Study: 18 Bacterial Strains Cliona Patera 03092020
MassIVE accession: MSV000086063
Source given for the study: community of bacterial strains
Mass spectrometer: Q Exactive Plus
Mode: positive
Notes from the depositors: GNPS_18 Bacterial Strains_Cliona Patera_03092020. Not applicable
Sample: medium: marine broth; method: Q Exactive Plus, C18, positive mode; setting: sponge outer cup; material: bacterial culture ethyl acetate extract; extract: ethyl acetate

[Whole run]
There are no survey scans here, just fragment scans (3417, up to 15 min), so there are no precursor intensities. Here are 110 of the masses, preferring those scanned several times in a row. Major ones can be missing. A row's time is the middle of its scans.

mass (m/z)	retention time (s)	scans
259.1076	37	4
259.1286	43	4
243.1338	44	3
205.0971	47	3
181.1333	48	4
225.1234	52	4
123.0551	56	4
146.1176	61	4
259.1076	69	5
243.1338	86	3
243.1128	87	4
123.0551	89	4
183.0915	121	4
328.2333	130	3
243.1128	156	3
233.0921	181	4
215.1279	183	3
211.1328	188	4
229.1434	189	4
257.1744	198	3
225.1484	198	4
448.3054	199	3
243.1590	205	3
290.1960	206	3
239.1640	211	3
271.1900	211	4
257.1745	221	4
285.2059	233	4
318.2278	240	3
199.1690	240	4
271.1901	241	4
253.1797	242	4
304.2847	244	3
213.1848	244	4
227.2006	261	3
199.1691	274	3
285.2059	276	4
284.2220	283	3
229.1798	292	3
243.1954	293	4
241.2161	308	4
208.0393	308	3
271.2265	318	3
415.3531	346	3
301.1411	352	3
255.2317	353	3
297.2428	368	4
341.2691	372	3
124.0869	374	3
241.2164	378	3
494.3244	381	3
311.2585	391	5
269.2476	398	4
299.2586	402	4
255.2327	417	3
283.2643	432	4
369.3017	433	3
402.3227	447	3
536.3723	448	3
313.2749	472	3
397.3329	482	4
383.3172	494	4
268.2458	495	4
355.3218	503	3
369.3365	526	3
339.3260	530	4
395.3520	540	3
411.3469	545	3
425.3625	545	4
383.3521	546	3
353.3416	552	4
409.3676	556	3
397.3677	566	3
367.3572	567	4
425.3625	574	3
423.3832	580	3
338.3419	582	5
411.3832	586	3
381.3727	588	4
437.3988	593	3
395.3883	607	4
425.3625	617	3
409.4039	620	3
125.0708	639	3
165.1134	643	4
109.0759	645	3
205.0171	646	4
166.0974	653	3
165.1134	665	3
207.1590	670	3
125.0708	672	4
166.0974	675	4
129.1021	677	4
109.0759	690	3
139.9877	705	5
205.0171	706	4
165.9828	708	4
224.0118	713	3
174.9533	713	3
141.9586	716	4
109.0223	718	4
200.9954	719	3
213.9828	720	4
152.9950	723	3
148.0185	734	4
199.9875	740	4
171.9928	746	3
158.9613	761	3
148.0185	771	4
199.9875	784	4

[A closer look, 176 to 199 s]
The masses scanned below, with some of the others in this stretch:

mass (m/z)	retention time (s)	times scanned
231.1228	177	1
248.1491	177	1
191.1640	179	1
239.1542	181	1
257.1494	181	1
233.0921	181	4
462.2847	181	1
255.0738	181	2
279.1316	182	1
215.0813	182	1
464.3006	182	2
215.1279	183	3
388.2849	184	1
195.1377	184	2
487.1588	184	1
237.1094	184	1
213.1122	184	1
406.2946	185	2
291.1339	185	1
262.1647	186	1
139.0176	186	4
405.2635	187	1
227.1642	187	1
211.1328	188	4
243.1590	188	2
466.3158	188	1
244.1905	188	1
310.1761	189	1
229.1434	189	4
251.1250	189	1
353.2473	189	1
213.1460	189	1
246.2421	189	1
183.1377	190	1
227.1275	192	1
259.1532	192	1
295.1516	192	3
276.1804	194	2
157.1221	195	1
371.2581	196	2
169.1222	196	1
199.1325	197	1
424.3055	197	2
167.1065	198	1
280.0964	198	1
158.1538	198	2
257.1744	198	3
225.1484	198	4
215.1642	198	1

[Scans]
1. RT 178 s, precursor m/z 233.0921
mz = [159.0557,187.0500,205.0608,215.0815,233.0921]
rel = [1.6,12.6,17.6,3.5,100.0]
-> nalidixic acid, CCn1cc(C(=O)O)c(=O)c2ccc(C)nc21; C12H12N2O3, [M+H]+. No standard was run. Likely class: Diazanaphthalenes.
Ranked candidates for C12H12N2O3 [M+H]+:
nalidixic acid, CCn1cc(C(=O)O)c(=O)c2ccc(C)nc21 (0.93)
not listed (0.07)
Fragment ions:
159.0557: C9H7N2O+ loss of C3H6O2
187.0500: C10H7N2O2+ loss of C2H6O
205.0608: C10H9N2O3+ loss of C2H4
215.0815: C12H11N2O2+ loss of H2O
233.0921: C12H13N2O3+ (precursor)

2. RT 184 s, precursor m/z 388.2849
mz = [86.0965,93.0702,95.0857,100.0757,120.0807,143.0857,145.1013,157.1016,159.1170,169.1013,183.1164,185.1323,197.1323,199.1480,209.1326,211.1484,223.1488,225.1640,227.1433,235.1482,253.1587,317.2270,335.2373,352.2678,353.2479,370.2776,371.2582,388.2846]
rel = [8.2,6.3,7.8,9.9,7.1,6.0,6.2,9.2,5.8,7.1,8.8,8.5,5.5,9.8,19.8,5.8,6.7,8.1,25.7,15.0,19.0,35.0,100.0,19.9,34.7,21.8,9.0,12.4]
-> Composition C24H38NO3+; not identified further. Likely class: Steroids and steroid derivatives.
Fragment ions:
86.0965: C5H12N+
93.0702: C7H9+
95.0857: C7H11+
100.0757: C5H10NO+
120.0807: C8H10N+
143.0857: C11H11+
145.1013: C11H13+
157.1016: C12H13+
159.1170: C12H15+
169.1013: C13H13+
183.1164: C14H15+
185.1323: C14H17+
197.1323: C15H17+
199.1480: C15H19+
209.1326: C16H17+
211.1484: C16H19+
225.1640: C17H21+
227.1433: C16H19O+
317.2270: C24H29+
335.2373: C24H31O+ loss of 2 H2O + NH3
353.2479: C24H33O2+ loss of H2O + NH3
371.2582: C24H35O3+ loss of NH3
388.2846: C24H38NO3+ (precursor)

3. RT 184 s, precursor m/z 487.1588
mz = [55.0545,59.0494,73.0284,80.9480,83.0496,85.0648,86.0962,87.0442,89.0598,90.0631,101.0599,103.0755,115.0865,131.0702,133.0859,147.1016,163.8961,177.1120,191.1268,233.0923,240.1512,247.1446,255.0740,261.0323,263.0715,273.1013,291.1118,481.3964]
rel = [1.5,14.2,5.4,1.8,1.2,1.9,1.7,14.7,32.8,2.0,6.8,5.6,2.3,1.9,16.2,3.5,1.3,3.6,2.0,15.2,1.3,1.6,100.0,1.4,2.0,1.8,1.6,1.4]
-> Elutes with scan 1, and the two masses fit one molecule, C12H12N2O3, as [M+H]+ there and [2M+Na]+ here. Likely nalidixic acid, CCn1cc(C(=O)O)c(=O)c2ccc(C)nc21 (C12H12N2O3, [2M+Na]+). Likely class: Diazanaphthalenes. This ion alone may not settle the call.
Fragment ions:
59.0494: C3H7O+
73.0284: C3H5O2+
87.0442: C4H7O2+
101.0599: C5H9O2+
103.0755: C5H11O2+

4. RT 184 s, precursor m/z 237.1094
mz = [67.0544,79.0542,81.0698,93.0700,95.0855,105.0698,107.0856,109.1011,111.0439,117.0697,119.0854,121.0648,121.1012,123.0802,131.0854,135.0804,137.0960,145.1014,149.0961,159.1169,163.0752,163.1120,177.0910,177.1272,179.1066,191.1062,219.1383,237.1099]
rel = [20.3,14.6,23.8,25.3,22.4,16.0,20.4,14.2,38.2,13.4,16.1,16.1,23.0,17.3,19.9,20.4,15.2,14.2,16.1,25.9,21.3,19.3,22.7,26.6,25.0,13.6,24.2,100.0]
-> Ion formula probably C11H18NaO4+.
Fragment ions:
67.0544: C5H7+
79.0542: C6H7+
81.0698: C6H9+
93.0700: C7H9+
95.0855: C7H11+
105.0698: C8H9+
107.0856: C8H11+
109.1011: C8H13+
111.0439: C6H7O2+
117.0697: C9H9+
119.0854: C9H11+
121.0648: C8H9O+
121.1012: C9H13+
123.0802: C8H11O+
131.0854: C10H11+
135.0804: C9H11O+
137.0960: C9H13O+
145.1014: C11H13+
149.0961: C10H13O+
163.0752: C10H11O2+
163.1120: C11H15O+
177.0910: C11H13O2+
179.1066: C11H15O2+
237.1099: C11H18NaO4+ (precursor)

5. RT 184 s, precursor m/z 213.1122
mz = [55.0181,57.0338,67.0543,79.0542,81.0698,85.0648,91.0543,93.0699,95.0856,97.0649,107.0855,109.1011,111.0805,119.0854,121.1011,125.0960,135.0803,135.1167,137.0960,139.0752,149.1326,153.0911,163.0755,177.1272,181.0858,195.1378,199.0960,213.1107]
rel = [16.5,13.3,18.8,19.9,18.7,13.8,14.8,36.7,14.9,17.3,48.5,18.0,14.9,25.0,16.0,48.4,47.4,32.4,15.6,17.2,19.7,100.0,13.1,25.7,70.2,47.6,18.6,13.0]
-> Composition C11H17O4+; not identified further. May be an in-source fragment.
Fragment ions:
55.0181: C3H3O+
57.0338: C3H5O+
67.0543: C5H7+
79.0542: C6H7+
81.0698: C6H9+
85.0648: C5H9O+
91.0543: C7H7+
93.0699: C7H9+
95.0856: C7H11+
97.0649: C6H9O+
107.0855: C8H11+
109.1011: C8H13+
111.0805: C7H11O+
119.0854: C9H11+ loss of C2H6O4
121.1011: C9H13+ loss of C2H4O4
125.0960: C8H13O+ loss of C3H4O3
135.0803: C9H11O+ loss of C2H6O3
135.1167: C10H15+ loss of CH2O4
137.0960: C9H13O+ loss of C2H4O3
139.0752: C8H11O2+ loss of C3H6O2
153.0911: C9H13O2+ loss of C2H4O2
163.0755: C10H11O2+
181.0858: C10H13O3+ loss of CH4O
199.0960: C10H15O4+ loss of CH2
213.1107: C11H17O4+ (precursor)

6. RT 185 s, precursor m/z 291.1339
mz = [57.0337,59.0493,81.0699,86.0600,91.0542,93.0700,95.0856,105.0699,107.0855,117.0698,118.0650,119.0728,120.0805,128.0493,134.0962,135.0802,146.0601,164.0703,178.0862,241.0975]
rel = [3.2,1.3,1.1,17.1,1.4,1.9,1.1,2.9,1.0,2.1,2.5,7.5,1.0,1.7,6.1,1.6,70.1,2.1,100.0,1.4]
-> C15H19N2O4+; most likely C15H18N2O4 as [M+H]+. No structure assigned. Likely class: Carboxylic acids and derivatives.
Fragment ions:
86.0600: C4H8NO+
134.0962: C9H12N+
146.0601: C9H8NO+
178.0862: C10H12NO2+

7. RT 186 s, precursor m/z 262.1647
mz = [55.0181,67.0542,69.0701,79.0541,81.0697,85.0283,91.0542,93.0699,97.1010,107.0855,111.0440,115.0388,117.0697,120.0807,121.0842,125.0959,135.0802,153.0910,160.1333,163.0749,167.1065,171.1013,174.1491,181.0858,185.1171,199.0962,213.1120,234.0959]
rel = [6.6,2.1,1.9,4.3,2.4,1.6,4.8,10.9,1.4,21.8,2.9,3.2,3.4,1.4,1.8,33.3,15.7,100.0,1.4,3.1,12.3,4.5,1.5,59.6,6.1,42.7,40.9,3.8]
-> C12H24NO5+; most likely C12H20O5 as [M+NH4]+. No structure assigned.
Ranked candidates for C12H20O5 [M+NH4]+:
dimethyl 4-oxodecanedioate, COC(=O)CCCCCC(=O)CCC(=O)OC (0.42)
dimethyl 5-oxodecanedioate, COC(=O)CCCCC(=O)CCCC(=O)OC (0.04)
not listed (0.54)
Fragment ions:
55.0181: C3H3O+
79.0541: C6H7+
91.0542: C7H7+
93.0699: C7H9+
107.0855: C8H11+
125.0959: C8H13O+
135.0802: C9H11O+
153.0910: C9H13O2+
167.1065: C10H15O2+
171.1013: C9H15O3+ loss of C3H9NO2
181.0858: C10H13O3+
185.1171: C10H17O3+ loss of C2H7NO2
199.0962: C10H15O4+
213.1120: C11H17O4+

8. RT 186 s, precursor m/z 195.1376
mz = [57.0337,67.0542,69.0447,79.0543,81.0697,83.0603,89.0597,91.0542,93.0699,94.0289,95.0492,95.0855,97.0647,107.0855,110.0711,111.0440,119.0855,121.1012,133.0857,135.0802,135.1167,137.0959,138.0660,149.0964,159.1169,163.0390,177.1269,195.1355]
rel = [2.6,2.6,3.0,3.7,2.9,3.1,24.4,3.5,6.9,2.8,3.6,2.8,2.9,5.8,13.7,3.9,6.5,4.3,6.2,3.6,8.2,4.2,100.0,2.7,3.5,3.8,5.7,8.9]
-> C12H19O2+; most likely C12H18O2 as [M+H]+. No structure assigned.

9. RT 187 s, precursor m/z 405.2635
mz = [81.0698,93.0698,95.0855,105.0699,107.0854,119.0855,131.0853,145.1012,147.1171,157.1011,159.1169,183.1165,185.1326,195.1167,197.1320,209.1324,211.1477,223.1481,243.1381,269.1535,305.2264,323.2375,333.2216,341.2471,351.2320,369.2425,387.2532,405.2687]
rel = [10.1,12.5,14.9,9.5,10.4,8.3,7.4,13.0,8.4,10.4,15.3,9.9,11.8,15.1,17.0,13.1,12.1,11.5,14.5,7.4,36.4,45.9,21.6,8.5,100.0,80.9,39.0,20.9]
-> C24H37O5+; most likely C24H36O5 as [M+H]+. No structure assigned. Likely class: Steroids and steroid derivatives.
Ranked candidates for C24H36O5 [M+H]+:
12alpha-hydroxy-3,7-diketocholanic acid, CC(CCC(=O)O)C1CCC2C3C(=O)CC4CC(=O)CCC4(C)C3CC(O)C12C (0.15)
3alpha,12alpha-Dihydroxy-6-oxo-5beta-chol-7-en-24-oic Acid, CC(CCC(=O)O)C1CCC2C3=CC(=O)C4CC(O)CCC4(C)C3CC(O)C21C (0.09)
6,7-diketolithocholic acid, CC(CCC(=O)O)C1CCC2C3C(=O)C(=O)C4CC(O)CCC4(C)C3CCC12C (0.04)
3alpha-Hydroxy-1,7-dioxo-5beta-cholan-24-oic Acid, CC(CCC(=O)O)C1CCC2C3C(=O)CC4CC(O)CC(=O)C4(C)C3CCC12C (0.04)
2beta,3beta-Dihydroxy-6-oxo-5alpha-chol-7-en-24-oic acid, CC(CCC(=O)O)C1CCC2C3=CC(=O)C4CC(O)C(O)CC4(C)C3CCC21C (0.03)
not listed (0.65)
Fragment ions:
81.0698: C6H9+
93.0698: C7H9+
95.0855: C7H11+
105.0699: C8H9+
107.0854: C8H11+
119.0855: C9H11+
131.0853: C10H11+
145.1012: C11H13+
147.1171: C11H15+
157.1011: C12H13+
159.1169: C12H15+
183.1165: C14H15+
185.1326: C14H17+
195.1167: C15H15+
197.1320: C15H17+
209.1324: C16H17+
211.1477: C16H19+
243.1381: C16H19O2+
305.2264: C23H29+
323.2375: C23H31O+
333.2216: C24H29O+
341.2471: C23H33O2+ loss of CH2O2 + H2O
351.2320: C24H31O2+ loss of 3 H2O
369.2425: C24H33O3+ loss of 2 H2O
387.2532: C24H35O4+ loss of H2O

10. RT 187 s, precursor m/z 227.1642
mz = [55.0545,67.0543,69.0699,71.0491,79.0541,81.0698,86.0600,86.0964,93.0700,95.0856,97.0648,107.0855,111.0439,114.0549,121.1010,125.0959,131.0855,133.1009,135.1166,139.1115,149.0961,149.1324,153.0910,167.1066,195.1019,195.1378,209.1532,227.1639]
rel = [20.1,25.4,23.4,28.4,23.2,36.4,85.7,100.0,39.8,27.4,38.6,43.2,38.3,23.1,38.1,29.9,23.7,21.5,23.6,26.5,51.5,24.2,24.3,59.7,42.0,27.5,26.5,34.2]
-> Losses from the precursor: H2O to 209.1532, CH4O to 195.1378. Fragments with one fitting formula: 149.1324 C11H17+, 135.1166 C10H15+, 121.1010 C9H13+, 107.0855 C8H11+, 95.0856 C7H11+, 93.0700 C7H9+, 81.0698 C6H9+, 79.0541 C6H7+, 69.0699 C5H9+, 67.0543 C5H7+, 55.0545 C4H7+.

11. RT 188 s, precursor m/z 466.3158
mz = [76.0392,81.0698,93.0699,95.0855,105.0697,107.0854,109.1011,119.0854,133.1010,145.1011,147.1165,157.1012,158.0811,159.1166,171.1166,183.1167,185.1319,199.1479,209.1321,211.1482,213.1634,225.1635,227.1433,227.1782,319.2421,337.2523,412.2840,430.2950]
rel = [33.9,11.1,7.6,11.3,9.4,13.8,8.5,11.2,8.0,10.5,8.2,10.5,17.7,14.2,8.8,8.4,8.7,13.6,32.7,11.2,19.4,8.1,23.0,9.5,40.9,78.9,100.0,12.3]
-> Neutral formula C26H43NO6 ([M+H]+); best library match glycocholic acid, SMILES C1CC(C(C)CCC(=O)NCC(=O)O)C2(C)C(O)CC3C(C(O)CC4CC(O)CCC43C)C12. Class: Steroids and steroid derivatives.
Fragment ions:
76.0392: C2H6NO2+
81.0698: C6H9+
93.0699: C7H9+
95.0855: C7H11+
105.0697: C8H9+
107.0854: C8H11+
109.1011: C8H13+
119.0854: C9H11+
133.1010: C10H13+
145.1011: C11H13+
147.1165: C11H15+
157.1012: C12H13+
158.0811: C7H12NO3+ (*C(C)CCC(=O)NCC(=O)O)
159.1166: C12H15+
171.1166: C13H15+
183.1167: C14H15+
185.1319: C14H17+
199.1479: C15H19+
209.1321: C16H17+
211.1482: C16H19+
213.1634: C16H21+
225.1635: C17H21+
227.1433: C16H19O+
227.1782: C17H23+
319.2421: C24H31+
337.2523: C24H33O+
412.2840: C26H38NO3+ loss of 3 H2O
430.2950: C26H40NO4+ loss of 2 H2O

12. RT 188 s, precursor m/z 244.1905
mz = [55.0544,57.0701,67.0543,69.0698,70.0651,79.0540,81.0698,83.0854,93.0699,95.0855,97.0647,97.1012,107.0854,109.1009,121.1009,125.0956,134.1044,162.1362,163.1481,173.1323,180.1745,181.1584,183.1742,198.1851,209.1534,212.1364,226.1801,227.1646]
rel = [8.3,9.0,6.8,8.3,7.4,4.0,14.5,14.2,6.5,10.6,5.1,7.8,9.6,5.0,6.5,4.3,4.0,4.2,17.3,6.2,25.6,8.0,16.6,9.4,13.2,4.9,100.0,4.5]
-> Composition C13H26NO3+; not identified further. Likely class: Fatty Acyls.
Fragment ions:
55.0544: C4H7+
57.0701: C4H9+
67.0543: C5H7+
69.0698: C5H9+
70.0651: C4H8N+
79.0540: C6H7+
81.0698: C6H9+
83.0854: C6H11+
93.0699: C7H9+
95.0855: C7H11+
97.0647: C6H9O+
97.1012: C7H13+
107.0854: C8H11+
109.1009: C8H13+
121.1009: C9H13+
125.0956: C8H13O+
163.1481: C12H19+
173.1323: C13H17+
180.1745: C12H22N+ loss of CH2O2 + H2O
181.1584: C12H21O+ loss of CH5NO2
183.1742: C12H23O+ loss of CH3NO2
198.1851: C12H24NO+ loss of CH2O2
209.1534: C13H21O2+ loss of H2O + NH3
226.1801: C13H24NO2+ loss of H2O
227.1646: C13H23O3+ loss of NH3

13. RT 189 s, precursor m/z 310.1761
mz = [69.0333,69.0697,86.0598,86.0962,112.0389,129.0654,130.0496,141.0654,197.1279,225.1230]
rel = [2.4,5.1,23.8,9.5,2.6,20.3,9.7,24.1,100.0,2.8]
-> Ion formula probably C15H24N3O4+. Likely class: Carboxylic acids and derivatives.
Fragment ions:
69.0697: C5H9+
86.0598: C4H8NO+
86.0962: C5H12N+
129.0654: C5H9N2O2+
130.0496: C5H8NO3+
141.0654: C6H9N2O2+
197.1279: C10H17N2O2+

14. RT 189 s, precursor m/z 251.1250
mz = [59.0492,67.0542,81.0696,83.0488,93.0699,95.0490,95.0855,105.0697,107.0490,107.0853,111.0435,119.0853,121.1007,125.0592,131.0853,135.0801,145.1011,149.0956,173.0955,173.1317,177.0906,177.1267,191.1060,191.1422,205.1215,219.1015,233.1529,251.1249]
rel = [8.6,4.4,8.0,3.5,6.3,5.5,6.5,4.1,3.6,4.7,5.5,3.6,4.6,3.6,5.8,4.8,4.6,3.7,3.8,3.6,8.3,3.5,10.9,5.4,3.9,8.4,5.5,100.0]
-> C12H20NaO4+; most likely C12H20O4 as [M+Na]+. No structure assigned.
Fragment ions:
59.0492: C3H7O+
67.0542: C5H7+
81.0696: C6H9+
83.0488: C5H7O+
93.0699: C7H9+
95.0490: C6H7O+
95.0855: C7H11+
105.0697: C8H9+
107.0490: C7H7O+
107.0853: C8H11+
111.0435: C6H7O2+
119.0853: C9H11+
121.1007: C9H13+
125.0592: C7H9O2+
131.0853: C10H11+
135.0801: C9H11O+
145.1011: C11H13+
149.0956: C10H13O+
173.0955: C12H13O+
177.0906: C11H13O2+
177.1267: C12H17O+
191.1060: C12H15O2+
251.1249: C12H20NaO4+ (precursor)

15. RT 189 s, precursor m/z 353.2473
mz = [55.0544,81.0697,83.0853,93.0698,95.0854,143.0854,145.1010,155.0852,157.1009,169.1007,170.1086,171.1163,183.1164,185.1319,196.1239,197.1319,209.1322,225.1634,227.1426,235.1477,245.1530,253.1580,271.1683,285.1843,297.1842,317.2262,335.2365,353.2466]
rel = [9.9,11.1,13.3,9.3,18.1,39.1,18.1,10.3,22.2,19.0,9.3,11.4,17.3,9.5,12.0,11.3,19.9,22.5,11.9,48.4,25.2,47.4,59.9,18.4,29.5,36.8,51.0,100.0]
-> Composition C24H33O2+; not identified further. Likely class: Steroids and steroid derivatives.
Fragment ions:
55.0544: C4H7+
81.0697: C6H9+
83.0853: C6H11+
93.0698: C7H9+
95.0854: C7H11+
143.0854: C11H11+
145.1010: C11H13+
155.0852: C12H11+
157.1009: C12H13+
169.1007: C13H13+
170.1086: C13H14+•
171.1163: C13H15+
183.1164: C14H15+
185.1319: C14H17+
196.1239: C15H16+•
197.1319: C15H17+
209.1322: C16H17+
225.1634: C17H21+
227.1426: C16H19O+
235.1477: C18H19+
245.1530: C16H21O2+
253.1580: C18H21O+
271.1683: C18H23O2+ loss of C6H10
285.1843: C19H25O2+ loss of C5H8
297.1842: C20H25O2+ loss of C4H8
317.2262: C24H29+ loss of 2 H2O
335.2365: C24H31O+ loss of H2O
353.2466: C24H33O2+ (precursor)

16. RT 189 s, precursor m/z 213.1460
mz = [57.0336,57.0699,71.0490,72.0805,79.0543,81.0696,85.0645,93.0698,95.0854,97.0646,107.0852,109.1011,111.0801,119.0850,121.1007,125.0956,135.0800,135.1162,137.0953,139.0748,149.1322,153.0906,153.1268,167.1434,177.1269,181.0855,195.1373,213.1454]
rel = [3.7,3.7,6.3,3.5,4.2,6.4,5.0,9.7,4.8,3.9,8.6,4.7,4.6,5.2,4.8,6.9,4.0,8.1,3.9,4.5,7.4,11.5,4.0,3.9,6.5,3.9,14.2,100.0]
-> Fragments with one fitting formula: 135.1162 C10H15+, 57.0699 C4H9+.

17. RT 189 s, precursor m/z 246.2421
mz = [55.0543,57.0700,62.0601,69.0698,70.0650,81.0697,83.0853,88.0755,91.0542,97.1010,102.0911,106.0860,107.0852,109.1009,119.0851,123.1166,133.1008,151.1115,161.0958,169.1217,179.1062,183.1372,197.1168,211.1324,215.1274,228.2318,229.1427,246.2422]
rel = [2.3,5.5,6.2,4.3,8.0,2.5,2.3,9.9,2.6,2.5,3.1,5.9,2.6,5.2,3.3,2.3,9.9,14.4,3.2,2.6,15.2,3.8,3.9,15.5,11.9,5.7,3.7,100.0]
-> Ion formula probably C14H32NO2+. A better scan would help confirm this.

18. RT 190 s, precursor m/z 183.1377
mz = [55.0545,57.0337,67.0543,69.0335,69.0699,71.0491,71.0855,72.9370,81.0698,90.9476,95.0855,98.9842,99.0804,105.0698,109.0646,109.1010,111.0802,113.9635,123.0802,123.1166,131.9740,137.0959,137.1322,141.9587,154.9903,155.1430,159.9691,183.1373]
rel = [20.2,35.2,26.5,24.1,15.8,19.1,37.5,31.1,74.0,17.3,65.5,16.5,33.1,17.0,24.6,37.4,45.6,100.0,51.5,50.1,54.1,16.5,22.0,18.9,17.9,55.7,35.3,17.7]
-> C11H19O2+; most likely C11H18O2 as [M+H]+. No structure assigned.
Fragment ions:
55.0545: C4H7+
57.0337: C3H5O+
67.0543: C5H7+
69.0335: C4H5O+
69.0699: C5H9+
71.0491: C4H7O+
71.0855: C5H11+
81.0698: C6H9+
95.0855: C7H11+ loss of C4H8O2
99.0804: C6H11O+ loss of C5H8O
105.0698: C8H9+
109.0646: C7H9O+ loss of C4H10O
109.1010: C8H13+ loss of C3H6O2
111.0802: C7H11O+ loss of C4H8O
123.0802: C8H11O+ loss of C3H8O
123.1166: C9H15+ loss of C2H4O2
137.0959: C9H13O+ loss of C2H6O
137.1322: C10H17+ loss of CH2O2
155.1430: C10H19O+ loss of CO
183.1373: C11H19O2+ (precursor)

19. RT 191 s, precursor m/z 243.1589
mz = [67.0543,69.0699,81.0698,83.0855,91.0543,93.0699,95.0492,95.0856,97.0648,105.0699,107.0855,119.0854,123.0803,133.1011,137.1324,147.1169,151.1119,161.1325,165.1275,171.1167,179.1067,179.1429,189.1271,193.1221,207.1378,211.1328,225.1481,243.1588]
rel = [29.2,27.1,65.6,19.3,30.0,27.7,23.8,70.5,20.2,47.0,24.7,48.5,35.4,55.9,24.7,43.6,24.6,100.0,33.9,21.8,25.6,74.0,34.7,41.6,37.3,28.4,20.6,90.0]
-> C13H23O4+; most likely C13H22O4 as [M+H]+. No structure assigned. Likely class: Fatty Acyls.
Fragment ions:
67.0543: C5H7+
69.0699: C5H9+
81.0698: C6H9+
83.0855: C6H11+
91.0543: C7H7+
93.0699: C7H9+
95.0492: C6H7O+
95.0856: C7H11+
97.0648: C6H9O+
105.0699: C8H9+
107.0855: C8H11+
119.0854: C9H11+
123.0803: C8H11O+
133.1011: C10H13+
137.1324: C10H17+
147.1169: C11H15+
151.1119: C10H15O+ loss of C3H8O3
161.1325: C12H17+
165.1275: C11H17O+ loss of C2H6O3
171.1167: C13H15+
179.1067: C11H15O2+
179.1429: C12H19O+ loss of CH2O2 + H2O
189.1271: C13H17O+ loss of 3 H2O
193.1221: C12H17O2+
207.1378: C13H19O2+ loss of 2 H2O
211.1328: C12H19O3+ loss of CH4O
225.1481: C13H21O3+ loss of H2O
243.1588: C13H23O4+ (precursor)

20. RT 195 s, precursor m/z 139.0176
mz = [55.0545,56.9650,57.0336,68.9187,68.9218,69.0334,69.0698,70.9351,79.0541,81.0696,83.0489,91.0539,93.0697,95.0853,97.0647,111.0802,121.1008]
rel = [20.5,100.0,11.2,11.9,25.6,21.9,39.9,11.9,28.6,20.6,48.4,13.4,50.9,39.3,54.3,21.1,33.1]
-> Fragments with one fitting formula: 57.0336 C3H5O+, 55.0545 C4H7+.

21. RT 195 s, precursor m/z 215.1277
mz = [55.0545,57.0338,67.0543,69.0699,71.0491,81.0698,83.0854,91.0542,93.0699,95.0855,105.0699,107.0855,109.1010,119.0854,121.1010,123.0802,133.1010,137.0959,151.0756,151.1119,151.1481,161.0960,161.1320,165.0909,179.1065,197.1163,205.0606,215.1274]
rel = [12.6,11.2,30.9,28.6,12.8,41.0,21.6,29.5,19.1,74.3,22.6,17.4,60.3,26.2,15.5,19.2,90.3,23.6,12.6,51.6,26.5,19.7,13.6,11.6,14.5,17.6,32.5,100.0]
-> Level 3: related to the [M+H]+ ion of Nephrosteranic acid, CCCCCCCCCCCC1OC(=O)C(C)C1C(=O)O, with -C6H12 (-84.0939 Da). So [M+H]+ of C11H18O4. Treat the relationship as a lead only.
Fragment ions:
55.0545: C4H7+
67.0543: C5H7+
69.0699: C5H9+
81.0698: C6H9+
83.0854: C6H11+
91.0542: C7H7+
93.0699: C7H9+
95.0855: C7H11+
105.0699: C8H9+
107.0855: C8H11+
109.1010: C8H13+
119.0854: C9H11+
121.1010: C9H13+ loss of C2H6O4
123.0802: C8H11O+ loss of C3H8O3
133.1010: C10H13+
137.0959: C9H13O+ loss of C2H6O3
151.0756: C9H11O2+
151.1119: C10H15O+ loss of CH2O2 + H2O
165.0909: C10H13O2+
179.1065: C11H15O2+ loss of 2 H2O
197.1163: C11H17O3+ loss of H2O
215.1274: C11H19O4+ (precursor)

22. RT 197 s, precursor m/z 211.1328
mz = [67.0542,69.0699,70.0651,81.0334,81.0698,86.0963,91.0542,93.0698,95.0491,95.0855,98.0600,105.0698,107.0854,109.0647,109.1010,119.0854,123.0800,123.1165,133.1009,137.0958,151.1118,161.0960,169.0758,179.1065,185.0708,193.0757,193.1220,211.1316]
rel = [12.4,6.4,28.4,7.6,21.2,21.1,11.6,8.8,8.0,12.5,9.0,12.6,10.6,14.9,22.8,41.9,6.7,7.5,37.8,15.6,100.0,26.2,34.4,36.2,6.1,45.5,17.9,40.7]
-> Losses from the precursor: H2O to 193.1220, CH4O to 179.1065, C2H4O2 to 151.1118. Fragments with one fitting formula: 133.1009 C10H13+, 123.1165 C9H15+, 119.0854 C9H11+, 109.1010 C8H13+, 107.0854 C8H11+, 105.0698 C8H9+, 95.0855 C7H11+, 93.0698 C7H9+, 91.0542 C7H7+, 86.0963 C5H12N+, 81.0698 C6H9+, 69.0699 C5H9+, 67.0542 C5H7+.

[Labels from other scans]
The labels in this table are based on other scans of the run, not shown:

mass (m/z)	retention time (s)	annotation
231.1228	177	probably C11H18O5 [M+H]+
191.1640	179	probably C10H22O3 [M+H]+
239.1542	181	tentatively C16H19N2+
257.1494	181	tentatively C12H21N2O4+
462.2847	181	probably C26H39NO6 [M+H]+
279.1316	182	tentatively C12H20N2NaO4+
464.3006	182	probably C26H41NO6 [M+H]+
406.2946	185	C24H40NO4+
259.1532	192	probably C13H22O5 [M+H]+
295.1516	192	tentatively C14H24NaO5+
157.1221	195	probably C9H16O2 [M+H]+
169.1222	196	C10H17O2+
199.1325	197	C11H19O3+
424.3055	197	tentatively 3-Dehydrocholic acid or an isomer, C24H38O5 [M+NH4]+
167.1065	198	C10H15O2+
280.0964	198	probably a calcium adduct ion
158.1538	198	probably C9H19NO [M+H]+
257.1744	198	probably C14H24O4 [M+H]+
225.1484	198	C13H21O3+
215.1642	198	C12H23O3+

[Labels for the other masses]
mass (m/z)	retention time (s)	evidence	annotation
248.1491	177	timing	probably [M+NH4]+ of the molecule that gives 231.1228 (C11H18O5)
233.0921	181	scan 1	nalidixic acid, C12H12N2O3 [M+H]+
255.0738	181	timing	probably [M+Na]+ of the molecule that gives 233.0921 (nalidixic acid)
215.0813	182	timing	probably [M+H-H2O]+ of the molecule that gives 233.0921 (nalidixic acid)
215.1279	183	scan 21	probably C11H18O4 [M+H]+
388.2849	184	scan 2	C24H38NO3+
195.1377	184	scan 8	probably C12H18O2 [M+H]+
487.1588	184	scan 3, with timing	probably [2M+Na]+ of the molecule that gives 233.0921 (nalidixic acid)
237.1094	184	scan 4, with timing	probably [M+Na]+ of the molecule that gives 215.1279 (C11H18O4)
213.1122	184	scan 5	C11H17O4+
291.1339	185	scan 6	probably C15H18N2O4 [M+H]+
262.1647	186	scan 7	probably C12H20O5 [M+NH4]+
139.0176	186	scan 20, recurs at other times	not assigned (perhaps background, or a peak's tail)
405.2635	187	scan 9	probably C24H36O5 [M+H]+
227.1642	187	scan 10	not assigned
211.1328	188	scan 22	not assigned
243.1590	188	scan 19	probably C13H22O4 [M+H]+
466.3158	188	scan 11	putatively glycocholic acid, C26H43NO6 [M+H]+
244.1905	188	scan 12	C13H26NO3+
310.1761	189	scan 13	tentatively C15H24N3O4+
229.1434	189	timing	probably [M+H]+ of the molecule that gives 251.1250 (C12H20O4)
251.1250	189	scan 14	probably C12H20O4 [M+Na]+
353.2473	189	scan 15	C24H33O2+
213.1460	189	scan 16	not assigned
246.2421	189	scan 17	tentatively C14H32NO2+
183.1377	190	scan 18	probably C11H18O2 [M+H]+
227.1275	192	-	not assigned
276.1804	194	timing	probably [M+NH4]+ of the molecule that gives 259.1532 (C13H22O5)
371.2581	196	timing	probably [M+H-2H2O]+ of the molecule that gives 424.3055 (tentatively 3-Dehydrocholic acid or an isomer)

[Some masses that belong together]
- At 177 s, 2 masses probably come from one molecule, C11H18O5: 231.1228 [M+H]+ and 248.1491 [M+NH4]+.
- At 181 s, 4 masses probably come from one molecule, nalidixic acid (C12H12N2O3): 233.0921 [M+H]+, 255.0738 [M+Na]+, 215.0813 [M+H-H2O]+ and 487.1588 [2M+Na]+.
- At 183 s, 2 masses probably come from one molecule, C11H18O4: 215.1279 [M+H]+ and 237.1094 [M+Na]+.
- At 189 s, 2 masses probably come from one molecule, C12H20O4: 251.1250 [M+Na]+ and 229.1434 [M+H]+.
- At 192 s, 2 masses probably come from one molecule, C13H22O5: 259.1532 [M+H]+ and 276.1804 [M+NH4]+.
- At 197 s, 2 masses probably come from one molecule, tentatively 3-Dehydrocholic acid or an isomer (C24H38O5): 424.3055 [M+NH4]+ and 371.2581 [M+H-2H2O]+.